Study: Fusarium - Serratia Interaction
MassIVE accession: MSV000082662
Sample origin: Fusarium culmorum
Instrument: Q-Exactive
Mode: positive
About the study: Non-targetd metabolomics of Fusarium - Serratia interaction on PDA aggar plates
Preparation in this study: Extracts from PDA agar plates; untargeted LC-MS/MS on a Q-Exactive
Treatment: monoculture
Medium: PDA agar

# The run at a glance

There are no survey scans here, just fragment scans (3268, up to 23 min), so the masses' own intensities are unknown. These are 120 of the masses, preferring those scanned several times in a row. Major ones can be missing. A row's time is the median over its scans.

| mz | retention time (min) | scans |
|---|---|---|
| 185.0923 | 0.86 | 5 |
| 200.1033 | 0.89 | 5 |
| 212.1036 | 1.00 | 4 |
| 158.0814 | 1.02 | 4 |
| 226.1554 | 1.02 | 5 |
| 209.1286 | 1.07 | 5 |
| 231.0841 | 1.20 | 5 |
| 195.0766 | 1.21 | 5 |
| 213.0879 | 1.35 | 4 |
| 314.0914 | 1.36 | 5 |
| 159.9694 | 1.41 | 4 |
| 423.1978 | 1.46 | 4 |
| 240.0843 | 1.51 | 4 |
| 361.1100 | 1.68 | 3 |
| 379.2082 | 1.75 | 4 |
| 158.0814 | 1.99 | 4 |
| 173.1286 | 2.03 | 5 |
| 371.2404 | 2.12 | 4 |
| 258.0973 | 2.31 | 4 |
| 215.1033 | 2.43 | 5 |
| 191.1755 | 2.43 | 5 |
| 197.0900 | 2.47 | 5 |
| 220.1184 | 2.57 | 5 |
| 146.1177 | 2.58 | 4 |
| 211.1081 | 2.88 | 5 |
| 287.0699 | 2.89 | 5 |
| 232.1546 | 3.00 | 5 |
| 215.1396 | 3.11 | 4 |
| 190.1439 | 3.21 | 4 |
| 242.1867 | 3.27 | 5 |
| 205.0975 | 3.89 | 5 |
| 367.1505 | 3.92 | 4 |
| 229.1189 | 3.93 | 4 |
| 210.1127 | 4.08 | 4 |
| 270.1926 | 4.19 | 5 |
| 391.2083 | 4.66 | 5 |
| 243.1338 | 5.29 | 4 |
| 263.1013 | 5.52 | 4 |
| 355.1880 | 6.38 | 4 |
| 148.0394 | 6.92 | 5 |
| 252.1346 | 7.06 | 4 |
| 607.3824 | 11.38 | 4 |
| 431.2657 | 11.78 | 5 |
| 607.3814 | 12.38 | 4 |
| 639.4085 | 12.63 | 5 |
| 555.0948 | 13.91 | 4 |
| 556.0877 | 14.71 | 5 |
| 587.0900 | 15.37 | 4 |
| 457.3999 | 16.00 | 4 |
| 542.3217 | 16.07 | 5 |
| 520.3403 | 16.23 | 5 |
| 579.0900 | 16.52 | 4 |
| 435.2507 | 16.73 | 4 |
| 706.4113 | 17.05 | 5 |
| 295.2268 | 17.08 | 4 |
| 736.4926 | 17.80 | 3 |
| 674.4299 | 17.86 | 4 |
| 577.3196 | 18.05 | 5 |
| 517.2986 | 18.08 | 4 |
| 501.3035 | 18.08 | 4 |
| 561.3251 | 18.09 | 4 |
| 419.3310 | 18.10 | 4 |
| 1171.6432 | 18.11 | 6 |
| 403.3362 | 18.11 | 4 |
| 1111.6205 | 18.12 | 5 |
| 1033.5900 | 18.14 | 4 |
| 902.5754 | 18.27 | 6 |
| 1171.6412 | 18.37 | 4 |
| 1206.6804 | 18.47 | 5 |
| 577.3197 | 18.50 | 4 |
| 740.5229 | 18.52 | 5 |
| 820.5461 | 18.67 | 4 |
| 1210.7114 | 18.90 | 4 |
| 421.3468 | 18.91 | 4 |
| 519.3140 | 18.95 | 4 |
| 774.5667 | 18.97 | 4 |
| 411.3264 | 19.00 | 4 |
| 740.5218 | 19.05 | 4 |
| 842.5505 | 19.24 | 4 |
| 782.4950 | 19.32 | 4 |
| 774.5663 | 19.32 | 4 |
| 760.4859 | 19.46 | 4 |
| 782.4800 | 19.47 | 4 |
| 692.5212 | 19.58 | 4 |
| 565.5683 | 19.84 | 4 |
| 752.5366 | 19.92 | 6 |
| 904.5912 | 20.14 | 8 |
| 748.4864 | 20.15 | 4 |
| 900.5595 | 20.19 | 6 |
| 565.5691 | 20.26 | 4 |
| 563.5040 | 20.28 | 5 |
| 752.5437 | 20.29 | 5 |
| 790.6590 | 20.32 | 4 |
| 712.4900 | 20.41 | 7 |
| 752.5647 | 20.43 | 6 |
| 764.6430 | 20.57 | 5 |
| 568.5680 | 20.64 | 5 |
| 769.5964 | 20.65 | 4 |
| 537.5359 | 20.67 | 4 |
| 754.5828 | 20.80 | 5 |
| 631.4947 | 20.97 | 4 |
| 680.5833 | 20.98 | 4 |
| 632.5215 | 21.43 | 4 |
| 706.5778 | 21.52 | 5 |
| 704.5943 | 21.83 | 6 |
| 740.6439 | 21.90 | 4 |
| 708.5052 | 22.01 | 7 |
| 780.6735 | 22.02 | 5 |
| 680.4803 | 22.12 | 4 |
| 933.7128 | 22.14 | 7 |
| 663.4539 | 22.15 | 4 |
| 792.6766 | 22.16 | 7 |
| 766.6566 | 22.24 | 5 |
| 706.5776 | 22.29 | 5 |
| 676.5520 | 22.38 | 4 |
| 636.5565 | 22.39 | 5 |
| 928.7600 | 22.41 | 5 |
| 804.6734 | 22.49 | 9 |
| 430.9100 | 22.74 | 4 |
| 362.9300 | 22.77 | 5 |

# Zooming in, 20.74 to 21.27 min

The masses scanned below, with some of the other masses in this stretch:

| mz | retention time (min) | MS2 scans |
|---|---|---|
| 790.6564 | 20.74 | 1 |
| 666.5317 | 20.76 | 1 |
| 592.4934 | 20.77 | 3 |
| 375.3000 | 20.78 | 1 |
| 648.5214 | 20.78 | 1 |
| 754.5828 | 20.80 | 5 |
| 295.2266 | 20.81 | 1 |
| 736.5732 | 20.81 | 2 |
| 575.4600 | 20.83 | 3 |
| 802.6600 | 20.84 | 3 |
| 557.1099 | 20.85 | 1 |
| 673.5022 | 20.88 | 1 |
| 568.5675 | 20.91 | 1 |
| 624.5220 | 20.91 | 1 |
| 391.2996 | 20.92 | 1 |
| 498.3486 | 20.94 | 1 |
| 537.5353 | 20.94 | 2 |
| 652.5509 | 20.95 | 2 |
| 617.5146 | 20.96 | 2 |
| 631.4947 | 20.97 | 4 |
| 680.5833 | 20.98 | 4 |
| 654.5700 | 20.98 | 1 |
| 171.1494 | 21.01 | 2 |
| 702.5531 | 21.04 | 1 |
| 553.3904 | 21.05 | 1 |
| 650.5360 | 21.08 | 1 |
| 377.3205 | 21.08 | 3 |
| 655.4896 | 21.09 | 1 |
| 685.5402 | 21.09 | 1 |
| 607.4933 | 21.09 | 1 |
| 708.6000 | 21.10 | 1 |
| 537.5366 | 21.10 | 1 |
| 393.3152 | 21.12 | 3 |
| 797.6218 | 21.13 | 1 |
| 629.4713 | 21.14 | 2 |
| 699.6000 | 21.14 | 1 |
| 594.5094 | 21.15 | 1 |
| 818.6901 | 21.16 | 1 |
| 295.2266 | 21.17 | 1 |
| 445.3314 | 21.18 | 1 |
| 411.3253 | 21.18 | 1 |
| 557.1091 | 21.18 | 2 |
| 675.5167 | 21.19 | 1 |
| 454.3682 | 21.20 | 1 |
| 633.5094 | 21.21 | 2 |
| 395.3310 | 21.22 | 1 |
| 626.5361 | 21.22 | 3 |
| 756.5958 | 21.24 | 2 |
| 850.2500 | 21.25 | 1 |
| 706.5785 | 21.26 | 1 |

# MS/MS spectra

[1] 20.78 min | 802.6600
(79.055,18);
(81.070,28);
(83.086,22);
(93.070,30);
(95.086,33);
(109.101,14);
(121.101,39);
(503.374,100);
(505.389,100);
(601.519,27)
Fragments with one fitting formula: 121.101 C9H13+, 109.101 C8H13+, 95.086 C7H11+, 93.070 C7H9+, 83.086 C6H11+, 81.070 C6H9+, 79.055 C6H7+.

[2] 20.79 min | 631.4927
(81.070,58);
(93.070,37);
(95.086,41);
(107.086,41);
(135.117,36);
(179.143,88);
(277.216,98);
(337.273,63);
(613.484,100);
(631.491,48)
The ion is C39H67O6+. Likely class: Glycerolipids.
Annotated peaks: 81.070: C6H9+; 93.070: C7H9+; 95.086: C7H11+; 107.086: C8H11+; 135.117: C10H15+; 179.143: C12H19O+; 277.216: C18H29O2+; 337.273: C21H37O3+; 613.484: C39H65O5+ (loss of H2O); 631.491: C39H67O6+ (precursor)

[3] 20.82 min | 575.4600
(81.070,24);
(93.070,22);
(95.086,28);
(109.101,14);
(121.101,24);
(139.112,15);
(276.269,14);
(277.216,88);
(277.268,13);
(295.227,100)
Fragments with one fitting formula: 139.112 C9H15O+, 121.101 C9H13+, 109.101 C8H13+, 95.086 C7H11+, 93.070 C7H9+, 81.070 C6H9+.

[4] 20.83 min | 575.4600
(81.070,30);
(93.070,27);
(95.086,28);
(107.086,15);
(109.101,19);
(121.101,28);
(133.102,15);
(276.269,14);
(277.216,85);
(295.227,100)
Fragments with one fitting formula: 133.102 C10H13+, 121.101 C9H13+, 109.101 C8H13+, 107.086 C8H11+, 95.086 C7H11+, 93.070 C7H9+, 81.070 C6H9+.

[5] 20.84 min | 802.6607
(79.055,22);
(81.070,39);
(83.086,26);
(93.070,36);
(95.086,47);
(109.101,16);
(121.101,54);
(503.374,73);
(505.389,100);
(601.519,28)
Fragments with one fitting formula: 121.101 C9H13+, 109.101 C8H13+, 95.086 C7H11+, 93.070 C7H9+, 83.086 C6H11+, 81.070 C6H9+, 79.055 C6H7+.

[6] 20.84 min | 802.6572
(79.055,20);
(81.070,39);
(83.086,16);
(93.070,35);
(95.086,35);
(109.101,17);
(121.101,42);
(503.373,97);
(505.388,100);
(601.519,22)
Fragments with one fitting formula: 121.101 C9H13+, 109.101 C8H13+, 95.086 C7H11+, 93.070 C7H9+, 83.086 C6H11+, 81.070 C6H9+, 79.055 C6H7+. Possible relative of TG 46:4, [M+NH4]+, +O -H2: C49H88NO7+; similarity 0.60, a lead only.

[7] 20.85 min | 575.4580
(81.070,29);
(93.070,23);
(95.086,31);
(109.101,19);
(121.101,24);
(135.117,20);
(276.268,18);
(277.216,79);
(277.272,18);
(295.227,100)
Fragments with one fitting formula: 135.117 C10H15+, 121.101 C9H13+, 109.101 C8H13+, 95.086 C7H11+, 93.070 C7H9+, 81.070 C6H9+.

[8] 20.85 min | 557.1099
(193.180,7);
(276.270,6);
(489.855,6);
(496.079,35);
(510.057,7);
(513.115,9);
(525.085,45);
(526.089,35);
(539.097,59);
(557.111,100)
The ion is C30H21O11+.
Annotated peaks: 496.079: C28H16O9+•; 526.089: C29H18O10+•; 539.097: C30H19O10+ (loss of H2O); 557.111: C30H21O11+ (precursor)

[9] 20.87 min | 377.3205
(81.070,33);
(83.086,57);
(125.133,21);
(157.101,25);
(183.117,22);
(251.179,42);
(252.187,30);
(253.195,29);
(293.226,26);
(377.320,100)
The ion is C28H41+. Likely class: Steroids and steroid derivatives.
Ranked candidates: CC(C)C(C)C=CC(C)C1CCC2C3=CC=C4C=CCCC4(C)C3=CCC21C as [M+H]+ 0.10; 1alpha-hydroxyvitamin D2, C=C1C(=CC=C2CCCC3(C)C2CCC3C(C)C=CC(C)C(C)C)CC(O)CC1O as [M+H-2H2O]+ 0.03; none of these 0.87
Annotated peaks: 81.070: C6H9+; 83.086: C6H11+; 125.133: C9H17+; 157.101: C12H13+; 183.117: C14H15+ (loss of C14H26); 251.179: C19H23+ (loss of C9H18); 252.187: C19H24+•; 253.195: C19H25+ (loss of C9H16); 293.226: C22H29+ (loss of C6H12); 377.320: C28H41+ (precursor)

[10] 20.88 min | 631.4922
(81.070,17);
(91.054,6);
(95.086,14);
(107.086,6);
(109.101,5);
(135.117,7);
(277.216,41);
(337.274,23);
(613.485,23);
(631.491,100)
Likely formula C39H66O6 ([M+H]+, ion C39H67O6+). Likely class: Glycerolipids.
Annotated peaks: 81.070: C6H9+; 91.054: C7H7+; 95.086: C7H11+; 107.086: C8H11+; 109.101: C8H13+; 135.117: C10H15+; 277.216: C18H29O2+; 337.274: C21H37O3+; 613.485: C39H65O5+ (loss of H2O); 631.491: C39H67O6+ (precursor)

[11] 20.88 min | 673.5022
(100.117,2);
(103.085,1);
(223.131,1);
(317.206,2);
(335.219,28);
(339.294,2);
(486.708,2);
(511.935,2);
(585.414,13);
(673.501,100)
Ion formula probably C39H70NaO7+.
Annotated peaks: 223.131: C11H20NaO3+; 335.219: C18H32NaO4+; 585.414: C34H58NaO6+ (loss of C5H12O); 673.501: C39H70NaO7+ (precursor)

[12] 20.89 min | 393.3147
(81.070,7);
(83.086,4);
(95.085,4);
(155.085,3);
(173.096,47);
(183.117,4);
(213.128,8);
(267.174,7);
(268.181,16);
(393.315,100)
Ion formula probably C28H41O+.
Annotated peaks: 81.070: C6H9+; 83.086: C6H11+; 95.085: C7H11+; 155.085: C12H11+; 173.096: C12H13O+; 183.117: C14H15+; 213.128: C15H17O+ (loss of C13H24); 267.174: C19H23O+ (loss of C9H18); 268.181: C19H24O+•; 393.315: C28H41O+ (precursor)

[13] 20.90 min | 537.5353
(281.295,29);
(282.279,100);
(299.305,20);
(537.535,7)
Tentatively N-[2-(hexadecanoylamino)ethyl]hexadecanamide, CCCCCCCCCCCCCCCC(=O)NCCNC(=O)CCCCCCCCCCCCCCC or a related isomer (C34H68N2O2, [M+H]+). Likely class: Fatty Acyls.
Annotated peaks: 281.295: C18H37N2+; 282.279: C18H36NO+; 299.305: C18H39N2O+; 537.535: C34H69N2O2+ (precursor)

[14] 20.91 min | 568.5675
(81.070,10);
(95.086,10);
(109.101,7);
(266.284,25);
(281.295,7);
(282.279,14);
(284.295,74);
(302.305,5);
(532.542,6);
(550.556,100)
Lipid Cer 36:0;O2 (C36H73NO3, [M+H]+), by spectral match.
Annotated peaks: 95.086: C7H11+; 109.101: C8H13+; 266.284: C18H36N+; 284.295: C18H38NO+; 302.305: C18H40NO2+; 550.556: C36H72NO2+ (loss of H2O)

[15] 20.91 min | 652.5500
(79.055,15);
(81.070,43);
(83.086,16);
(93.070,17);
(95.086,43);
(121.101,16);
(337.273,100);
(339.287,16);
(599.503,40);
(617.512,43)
Ion formula probably C39H74NO6+.
Annotated peaks: 79.055: C6H7+; 81.070: C6H9+; 83.086: C6H11+; 93.070: C7H9+; 95.086: C7H11+; 121.101: C9H13+; 337.273: C21H37O3+; 599.503: C39H67O4+ (loss of 2 H2O + NH3); 617.512: C39H69O5+ (loss of H2O + NH3)

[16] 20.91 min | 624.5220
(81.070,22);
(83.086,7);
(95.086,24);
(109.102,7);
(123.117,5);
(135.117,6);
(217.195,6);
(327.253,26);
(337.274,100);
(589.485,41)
Ion formula probably C37H70NO6+.
Annotated peaks: 81.070: C6H9+; 83.086: C6H11+; 95.086: C7H11+; 109.102: C8H13+; 123.117: C9H15+; 135.117: C10H15+; 217.195: C16H25+; 327.253: C19H35O4+; 337.274: C21H37O3+; 589.485: C37H65O5+ (loss of H2O + NH3)

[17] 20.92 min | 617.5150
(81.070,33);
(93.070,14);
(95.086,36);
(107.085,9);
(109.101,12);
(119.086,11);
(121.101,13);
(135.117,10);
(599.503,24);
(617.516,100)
Level 4: C39H69O5+.
Annotated peaks: 81.070: C6H9+; 93.070: C7H9+; 95.086: C7H11+; 107.085: C8H11+; 109.101: C8H13+; 119.086: C9H11+; 121.101: C9H13+; 135.117: C10H15+; 599.503: C39H67O4+ (loss of H2O); 617.516: C39H69O5+ (precursor)

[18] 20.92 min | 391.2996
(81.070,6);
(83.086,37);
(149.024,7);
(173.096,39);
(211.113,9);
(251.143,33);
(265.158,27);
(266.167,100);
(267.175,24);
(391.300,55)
Ion formula probably C28H39O+. This spectrum alone may not be enough to confirm it.
Annotated peaks: 81.070: C6H9+; 83.086: C6H11+; 173.096: C12H13O+; 211.113: C15H15O+ (loss of C13H24); 251.143: C18H19O+ (loss of C10H20); 265.158: C19H21O+ (loss of C9H18); 266.167: C19H22O+•; 267.175: C19H23O+ (loss of C9H16); 391.300: C28H39O+ (precursor)

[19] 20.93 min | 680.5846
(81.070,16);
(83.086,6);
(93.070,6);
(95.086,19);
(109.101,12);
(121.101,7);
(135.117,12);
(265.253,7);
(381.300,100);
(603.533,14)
Likely formula C41H74O6 ([M+NH4]+, ion C41H78NO6+). Likely class: Glycerolipids.
Annotated peaks: 81.070: C6H9+; 83.086: C6H11+; 93.070: C7H9+; 95.086: C7H11+; 109.101: C8H13+; 121.101: C9H13+; 135.117: C10H15+; 265.253: C18H33O+; 381.300: C23H41O4+; 603.533: C39H71O4+ (loss of C2H7NO2)

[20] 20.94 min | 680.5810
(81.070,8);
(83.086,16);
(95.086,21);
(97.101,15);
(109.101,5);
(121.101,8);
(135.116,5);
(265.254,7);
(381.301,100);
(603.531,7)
Likely formula C41H74O6 ([M+NH4]+, ion C41H78NO6+). Likely class: Glycerolipids.
Annotated peaks: 81.070: C6H9+; 83.086: C6H11+; 95.086: C7H11+; 97.101: C7H13+; 109.101: C8H13+; 121.101: C9H13+; 135.116: C10H15+; 265.254: C18H33O+; 381.301: C23H41O4+

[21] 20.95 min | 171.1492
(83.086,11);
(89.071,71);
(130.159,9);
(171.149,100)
Likely formula C9H18N2O ([M+H]+, ion C9H19N2O+).
Annotated peaks: 83.086: C6H11+ (loss of C3H8N2O); 89.071: C3H9N2O+ (loss of C6H10); 171.149: C9H19N2O+ (precursor)

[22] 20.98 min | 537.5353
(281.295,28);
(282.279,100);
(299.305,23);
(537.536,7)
Tentatively N-[2-(hexadecanoylamino)ethyl]hexadecanamide, CCCCCCCCCCCCCCCC(=O)NCCNC(=O)CCCCCCCCCCCCCCC or a related isomer (C34H68N2O2, [M+H]+).
Annotated peaks: 281.295: C18H37N2+; 282.279: C18H36NO+; 299.305: C18H39N2O+; 537.536: C34H69N2O2+ (precursor)

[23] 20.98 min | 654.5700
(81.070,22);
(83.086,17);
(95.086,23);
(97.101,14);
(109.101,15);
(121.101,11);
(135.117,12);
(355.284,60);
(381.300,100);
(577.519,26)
Likely formula C39H72O6 ([M+NH4]+, ion C39H76NO6+). Likely class: Glycerolipids.
Annotated peaks: 81.070: C6H9+; 83.086: C6H11+; 95.086: C7H11+; 97.101: C7H13+; 109.101: C8H13+; 121.101: C9H13+; 135.117: C10H15+; 355.284: C21H39O4+; 381.300: C23H41O4+; 577.519: C37H69O4+ (loss of C2H7NO2)

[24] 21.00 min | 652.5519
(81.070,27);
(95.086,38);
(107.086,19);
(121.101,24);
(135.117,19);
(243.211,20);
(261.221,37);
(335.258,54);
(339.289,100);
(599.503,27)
Ion formula probably C39H74NO6+.
Annotated peaks: 81.070: C6H9+; 95.086: C7H11+; 107.086: C8H11+; 121.101: C9H13+; 135.117: C10H15+; 243.211: C18H27+; 261.221: C18H29O+; 335.258: C21H35O3+; 339.289: C21H39O3+; 599.503: C39H67O4+ (loss of 2 H2O + NH3)

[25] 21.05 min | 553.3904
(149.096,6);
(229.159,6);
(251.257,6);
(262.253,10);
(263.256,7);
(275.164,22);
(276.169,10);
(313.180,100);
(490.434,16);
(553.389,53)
Likely formula C30H58O5S ([M+Na]+, ion C30H58NaO5S+). Likely class: Carboxylic acids and derivatives. This ion alone may not settle the call.
Annotated peaks: 149.096: C10H13O+; 229.159: C16H21O+; 313.180: C15H30NaO3S+; 553.389: C30H58NaO5S+ (precursor)

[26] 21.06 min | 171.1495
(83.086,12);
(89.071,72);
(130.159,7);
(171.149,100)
Likely formula C9H18N2O ([M+H]+, ion C9H19N2O+).
Annotated peaks: 83.086: C6H11+ (loss of C3H8N2O); 89.071: C3H9N2O+ (loss of C6H10); 171.149: C9H19N2O+ (precursor)

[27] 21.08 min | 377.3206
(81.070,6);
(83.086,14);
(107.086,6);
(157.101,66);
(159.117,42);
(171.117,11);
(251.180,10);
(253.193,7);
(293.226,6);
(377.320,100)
The ion is C28H41+. Likely class: Steroids and steroid derivatives.
Annotated peaks: 81.070: C6H9+; 83.086: C6H11+; 107.086: C8H11+; 157.101: C12H13+; 159.117: C12H15+; 171.117: C13H15+; 251.180: C19H23+ (loss of C9H18); 293.226: C22H29+ (loss of C6H12); 377.320: C28H41+ (precursor)

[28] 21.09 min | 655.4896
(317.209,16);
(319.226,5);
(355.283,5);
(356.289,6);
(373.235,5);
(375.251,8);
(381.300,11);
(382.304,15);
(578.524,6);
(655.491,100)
Ion formula probably C39H68NaO6+.
Annotated peaks: 317.209: C18H30NaO3+; 355.283: C19H40NaO4+; 373.235: C21H34NaO4+; 375.251: C21H36NaO4+; 381.300: C23H41O4+; 655.491: C39H68NaO6+ (precursor)

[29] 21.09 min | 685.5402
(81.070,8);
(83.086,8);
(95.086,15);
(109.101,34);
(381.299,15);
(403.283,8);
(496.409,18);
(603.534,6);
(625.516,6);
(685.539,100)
Ion formula probably C41H74NaO6+.
Annotated peaks: 81.070: C6H9+; 83.086: C6H11+; 95.086: C7H11+; 109.101: C8H13+; 625.516: C39H70NaO4+ (loss of C2H4O2); 685.539: C41H74NaO6+ (precursor)

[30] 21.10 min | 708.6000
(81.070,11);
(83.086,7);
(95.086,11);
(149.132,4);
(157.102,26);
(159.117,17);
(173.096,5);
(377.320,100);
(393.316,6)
Ranked ion formulas (unconfirmed): C39H82NO9+, score 0.60. Assuming C39H82NO9+: assigned product ions: 377.320 C28H41+, 173.096 C12H13O+, 159.117 C12H15+, 157.102 C12H13+, 149.132 C11H17+, 95.086 C7H11+, 83.086 C6H11+, 81.070 C6H9+.

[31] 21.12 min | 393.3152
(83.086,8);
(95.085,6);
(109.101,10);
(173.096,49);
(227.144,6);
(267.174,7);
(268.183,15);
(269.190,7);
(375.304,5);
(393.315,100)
Ion formula probably C28H41O+. This ion alone may not settle the call.
Annotated peaks: 83.086: C6H11+; 95.085: C7H11+; 109.101: C8H13+; 173.096: C12H13O+; 227.144: C16H19O+ (loss of C12H22); 267.174: C19H23O+ (loss of C9H18); 268.183: C19H24O+•; 269.190: C19H25O+ (loss of C9H16); 375.304: C28H39+ (loss of H2O); 393.315: C28H41O+ (precursor)

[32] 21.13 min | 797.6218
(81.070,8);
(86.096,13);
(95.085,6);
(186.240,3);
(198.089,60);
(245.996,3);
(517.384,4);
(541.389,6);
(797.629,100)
Fragments with one fitting formula: 95.085 C7H11+, 86.096 C5H12N+, 81.070 C6H9+. Commonly read as 86.096 (leucine or isoleucine immonium), though other structures fit.

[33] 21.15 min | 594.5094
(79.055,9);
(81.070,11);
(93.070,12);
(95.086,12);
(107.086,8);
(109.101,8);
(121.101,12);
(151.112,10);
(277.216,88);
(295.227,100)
Likely formula C36H64O5 ([M+NH4]+, ion C36H68NO5+).
Annotated peaks: 79.055: C6H7+; 81.070: C6H9+; 93.070: C7H9+; 95.086: C7H11+; 107.086: C8H11+; 109.101: C8H13+; 121.101: C9H13+; 151.112: C10H15O+; 277.216: C18H29O2+; 295.227: C18H31O3+

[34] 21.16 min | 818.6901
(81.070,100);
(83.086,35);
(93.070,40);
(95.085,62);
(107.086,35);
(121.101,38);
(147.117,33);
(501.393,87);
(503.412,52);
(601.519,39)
Fragments with one fitting formula: 147.117 C11H15+, 121.101 C9H13+, 107.086 C8H11+, 95.085 C7H11+, 93.070 C7H9+, 83.086 C6H11+, 81.070 C6H9+.

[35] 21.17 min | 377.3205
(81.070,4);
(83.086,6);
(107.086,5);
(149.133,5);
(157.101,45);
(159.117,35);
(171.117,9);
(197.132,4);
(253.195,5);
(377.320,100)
The ion is C28H41+.
Ranked candidates for C28H44O2 [M+H-2H2O]+: CC1=C(C=CC2=CCCC3(C)C2CCC3C(C)C=CC(C)C(C)C)CC(O)CC1O 0.06; CC(C)C(C)C=CC(C)C1CCC2C3=C(CCC21C)C1(C)CCC(O)CC1(O)C=C3 (in silico) 0.05; none of these 0.89
Annotated peaks: 81.070: C6H9+; 83.086: C6H11+; 107.086: C8H11+; 149.133: C11H17+; 157.101: C12H13+; 159.117: C12H15+; 171.117: C13H15+; 197.132: C15H17+ (loss of C13H24); 253.195: C19H25+ (loss of C9H16); 377.320: C28H41+ (precursor)

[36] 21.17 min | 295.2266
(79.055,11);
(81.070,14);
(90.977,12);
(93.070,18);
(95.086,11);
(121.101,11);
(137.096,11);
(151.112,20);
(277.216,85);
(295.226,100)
The ion is C18H31O3+.
Annotated peaks: 79.055: C6H7+; 81.070: C6H9+; 93.070: C7H9+; 95.086: C7H11+; 121.101: C9H13+ (loss of C9H18O3); 137.096: C9H13O+ (loss of C9H18O2); 151.112: C10H15O+ (loss of C8H16O2); 277.216: C18H29O2+ (loss of H2O); 295.226: C18H31O3+ (precursor)

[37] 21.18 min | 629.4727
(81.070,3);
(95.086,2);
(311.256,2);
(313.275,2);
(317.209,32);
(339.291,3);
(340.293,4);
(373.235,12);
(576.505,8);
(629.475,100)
Ion formula probably C37H66NaO6+.
Annotated peaks: 81.070: C6H9+; 95.086: C7H11+; 311.256: C17H36NaO3+; 313.275: C19H37O3+; 317.209: C18H30NaO3+; 339.291: C21H39O3+; 373.235: C21H34NaO4+; 629.475: C37H66NaO6+ (precursor)

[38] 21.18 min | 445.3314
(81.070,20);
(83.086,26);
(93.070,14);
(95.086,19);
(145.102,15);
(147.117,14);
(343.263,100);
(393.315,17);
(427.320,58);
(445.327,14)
The ion is C28H45O4+.
Annotated peaks: 81.070: C6H9+; 83.086: C6H11+; 93.070: C7H9+; 95.086: C7H11+; 145.102: C11H13+; 147.117: C11H15+; 343.263: C23H35O2+ (loss of C5H10O2); 427.320: C28H43O3+ (loss of H2O); 445.327: C28H45O4+ (precursor)

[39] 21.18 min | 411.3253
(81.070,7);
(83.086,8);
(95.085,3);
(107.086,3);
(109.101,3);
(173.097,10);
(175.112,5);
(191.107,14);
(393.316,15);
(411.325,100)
Likely formula C28H42O2 ([M+H]+, ion C28H43O2+). Likely class: Steroids and steroid derivatives.
Ranked candidates: C=C(CCC(C)C1CCC2C3=C(CCC21C)C1(C)CCC(O)CC1=CC3=O)C(C)C as [M+H]+ (in silico) 0.12; Ergosterol peroxide, CC(C)C(C)C=CC(C)C1CCC2C1(C)CCC1C23C=CC2(CC(O)CCC12C)OO3 as [M+H-H2O]+ 0.03; none of these 0.85
Annotated peaks: 81.070: C6H9+; 83.086: C6H11+; 95.085: C7H11+; 107.086: C8H11+; 109.101: C8H13+; 173.097: C12H13O+; 175.112: C12H15O+; 191.107: C12H15O2+; 393.316: C28H41O+ (loss of H2O); 411.325: C28H43O2+ (precursor)

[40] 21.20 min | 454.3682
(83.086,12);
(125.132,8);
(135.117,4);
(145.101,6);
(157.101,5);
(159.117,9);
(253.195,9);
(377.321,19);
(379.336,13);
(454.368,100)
Ion formula probably C30H48NO2+.
Annotated peaks: 83.086: C6H11+; 125.132: C9H17+; 135.117: C10H15+; 145.101: C11H13+; 157.101: C12H13+; 159.117: C12H15+; 253.195: C19H25+; 377.321: C28H41+ (loss of C2H7NO2); 379.336: C28H43+ (loss of C2H5NO2); 454.368: C30H48NO2+ (precursor)

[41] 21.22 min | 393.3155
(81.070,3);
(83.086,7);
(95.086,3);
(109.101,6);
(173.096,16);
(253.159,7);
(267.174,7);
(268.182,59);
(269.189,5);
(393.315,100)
Comes out with scan 39, and the two masses fit one molecule, C28H42O2, as [M+H]+ there and [M+H-H2O]+ here. That would make the ion C28H41O+.
Annotated peaks: 81.070: C6H9+; 83.086: C6H11+; 95.086: C7H11+; 109.101: C8H13+; 173.096: C12H13O+; 253.159: C18H21O+ (loss of C10H20); 267.174: C19H23O+ (loss of C9H18); 268.182: C19H24O+•; 269.189: C19H25O+ (loss of C9H16); 393.315: C28H41O+ (precursor)

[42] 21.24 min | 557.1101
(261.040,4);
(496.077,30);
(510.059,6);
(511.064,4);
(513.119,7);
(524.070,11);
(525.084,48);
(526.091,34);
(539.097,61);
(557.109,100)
The ion is C30H21O11+.
Annotated peaks: 261.040: C13H9O6+; 496.077: C28H16O9+•; 511.064: C28H15O10+ (loss of C2H6O); 513.119: C29H21O9+ (loss of CO2); 525.084: C29H17O10+ (loss of CH4O); 526.091: C29H18O10+•; 539.097: C30H19O10+ (loss of H2O); 557.109: C30H21O11+ (precursor)

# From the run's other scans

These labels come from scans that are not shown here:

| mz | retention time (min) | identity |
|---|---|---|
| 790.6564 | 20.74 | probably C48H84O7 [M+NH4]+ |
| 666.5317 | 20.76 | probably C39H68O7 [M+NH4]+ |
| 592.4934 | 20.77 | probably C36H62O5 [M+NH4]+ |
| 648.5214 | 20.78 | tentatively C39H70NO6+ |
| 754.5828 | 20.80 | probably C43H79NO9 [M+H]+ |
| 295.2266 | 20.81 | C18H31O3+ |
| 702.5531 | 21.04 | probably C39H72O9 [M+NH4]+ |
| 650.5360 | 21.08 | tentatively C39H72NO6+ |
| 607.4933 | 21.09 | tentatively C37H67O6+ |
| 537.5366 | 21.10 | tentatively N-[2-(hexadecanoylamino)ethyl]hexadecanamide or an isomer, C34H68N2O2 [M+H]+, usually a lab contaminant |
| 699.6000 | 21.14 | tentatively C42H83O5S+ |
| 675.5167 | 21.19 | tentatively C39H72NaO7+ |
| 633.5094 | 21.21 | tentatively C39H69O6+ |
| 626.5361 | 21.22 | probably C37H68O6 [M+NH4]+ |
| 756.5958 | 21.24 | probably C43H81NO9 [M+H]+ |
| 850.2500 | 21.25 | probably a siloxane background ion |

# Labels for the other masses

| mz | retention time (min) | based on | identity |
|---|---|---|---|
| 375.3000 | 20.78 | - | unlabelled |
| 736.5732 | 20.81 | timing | probably [M+H-H2O]+ of the molecule that gives 754.5828 (C43H79NO9) |
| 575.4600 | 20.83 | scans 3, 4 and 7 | unlabelled |
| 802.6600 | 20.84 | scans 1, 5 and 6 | unlabelled |
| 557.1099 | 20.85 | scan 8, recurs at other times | C30H21O11+ (perhaps background, or a peak's tail) |
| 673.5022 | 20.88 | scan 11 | tentatively C39H70NaO7+ |
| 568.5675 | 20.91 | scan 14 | putatively Cer 36:0;O2, C36H73NO3 [M+H]+ |
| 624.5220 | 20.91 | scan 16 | tentatively C37H70NO6+ |
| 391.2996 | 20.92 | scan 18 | tentatively C28H39O+ |
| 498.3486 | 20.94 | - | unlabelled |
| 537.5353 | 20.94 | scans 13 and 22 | tentatively N-[2-(hexadecanoylamino)ethyl]hexadecanamide or an isomer, C34H68N2O2 [M+H]+, usually a lab contaminant |
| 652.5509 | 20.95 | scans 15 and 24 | tentatively C39H74NO6+ |
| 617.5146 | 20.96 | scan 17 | C39H69O5+ |
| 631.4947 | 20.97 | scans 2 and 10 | probably C39H66O6 [M+H]+ |
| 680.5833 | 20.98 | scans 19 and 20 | probably C41H74O6 [M+NH4]+ |
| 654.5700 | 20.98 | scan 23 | probably C39H72O6 [M+NH4]+ |
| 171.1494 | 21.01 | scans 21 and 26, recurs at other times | probably C9H18N2O [M+H]+ (perhaps background, or a peak's tail) |
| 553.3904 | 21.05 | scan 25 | probably C30H58O5S [M+Na]+ |
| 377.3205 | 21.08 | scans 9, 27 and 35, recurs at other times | C28H41+ (perhaps background, or a peak's tail) |
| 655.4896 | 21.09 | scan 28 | tentatively C39H68NaO6+ |
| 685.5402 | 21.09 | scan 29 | tentatively C41H74NaO6+ |
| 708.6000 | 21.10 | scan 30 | unlabelled |
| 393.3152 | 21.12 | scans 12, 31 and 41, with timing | probably [M+H-H2O]+ of the molecule that gives 411.3253 (C28H42O2) |
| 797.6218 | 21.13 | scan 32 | unlabelled |
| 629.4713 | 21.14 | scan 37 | tentatively C37H66NaO6+ |
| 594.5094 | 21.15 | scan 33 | probably C36H64O5 [M+NH4]+ |
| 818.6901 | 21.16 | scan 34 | unlabelled |
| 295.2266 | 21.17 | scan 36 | C18H31O3+ |
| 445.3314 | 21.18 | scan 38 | C28H45O4+ |
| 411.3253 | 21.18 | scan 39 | probably C28H42O2 [M+H]+ |
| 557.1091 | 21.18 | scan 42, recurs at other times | C30H21O11+ (perhaps background, or a peak's tail) |
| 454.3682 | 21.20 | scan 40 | tentatively C30H48NO2+ |
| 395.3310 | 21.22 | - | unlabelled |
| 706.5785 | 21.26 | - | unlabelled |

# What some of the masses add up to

- At 20.80 min, 2 masses probably come from one molecule, C43H79NO9: 754.5828 [M+H]+ and 736.5732 [M+H-H2O]+.
- At 21.18 min, 2 masses probably come from one molecule, C28H42O2: 411.3253 [M+H]+ and 393.3152 [M+H-H2O]+.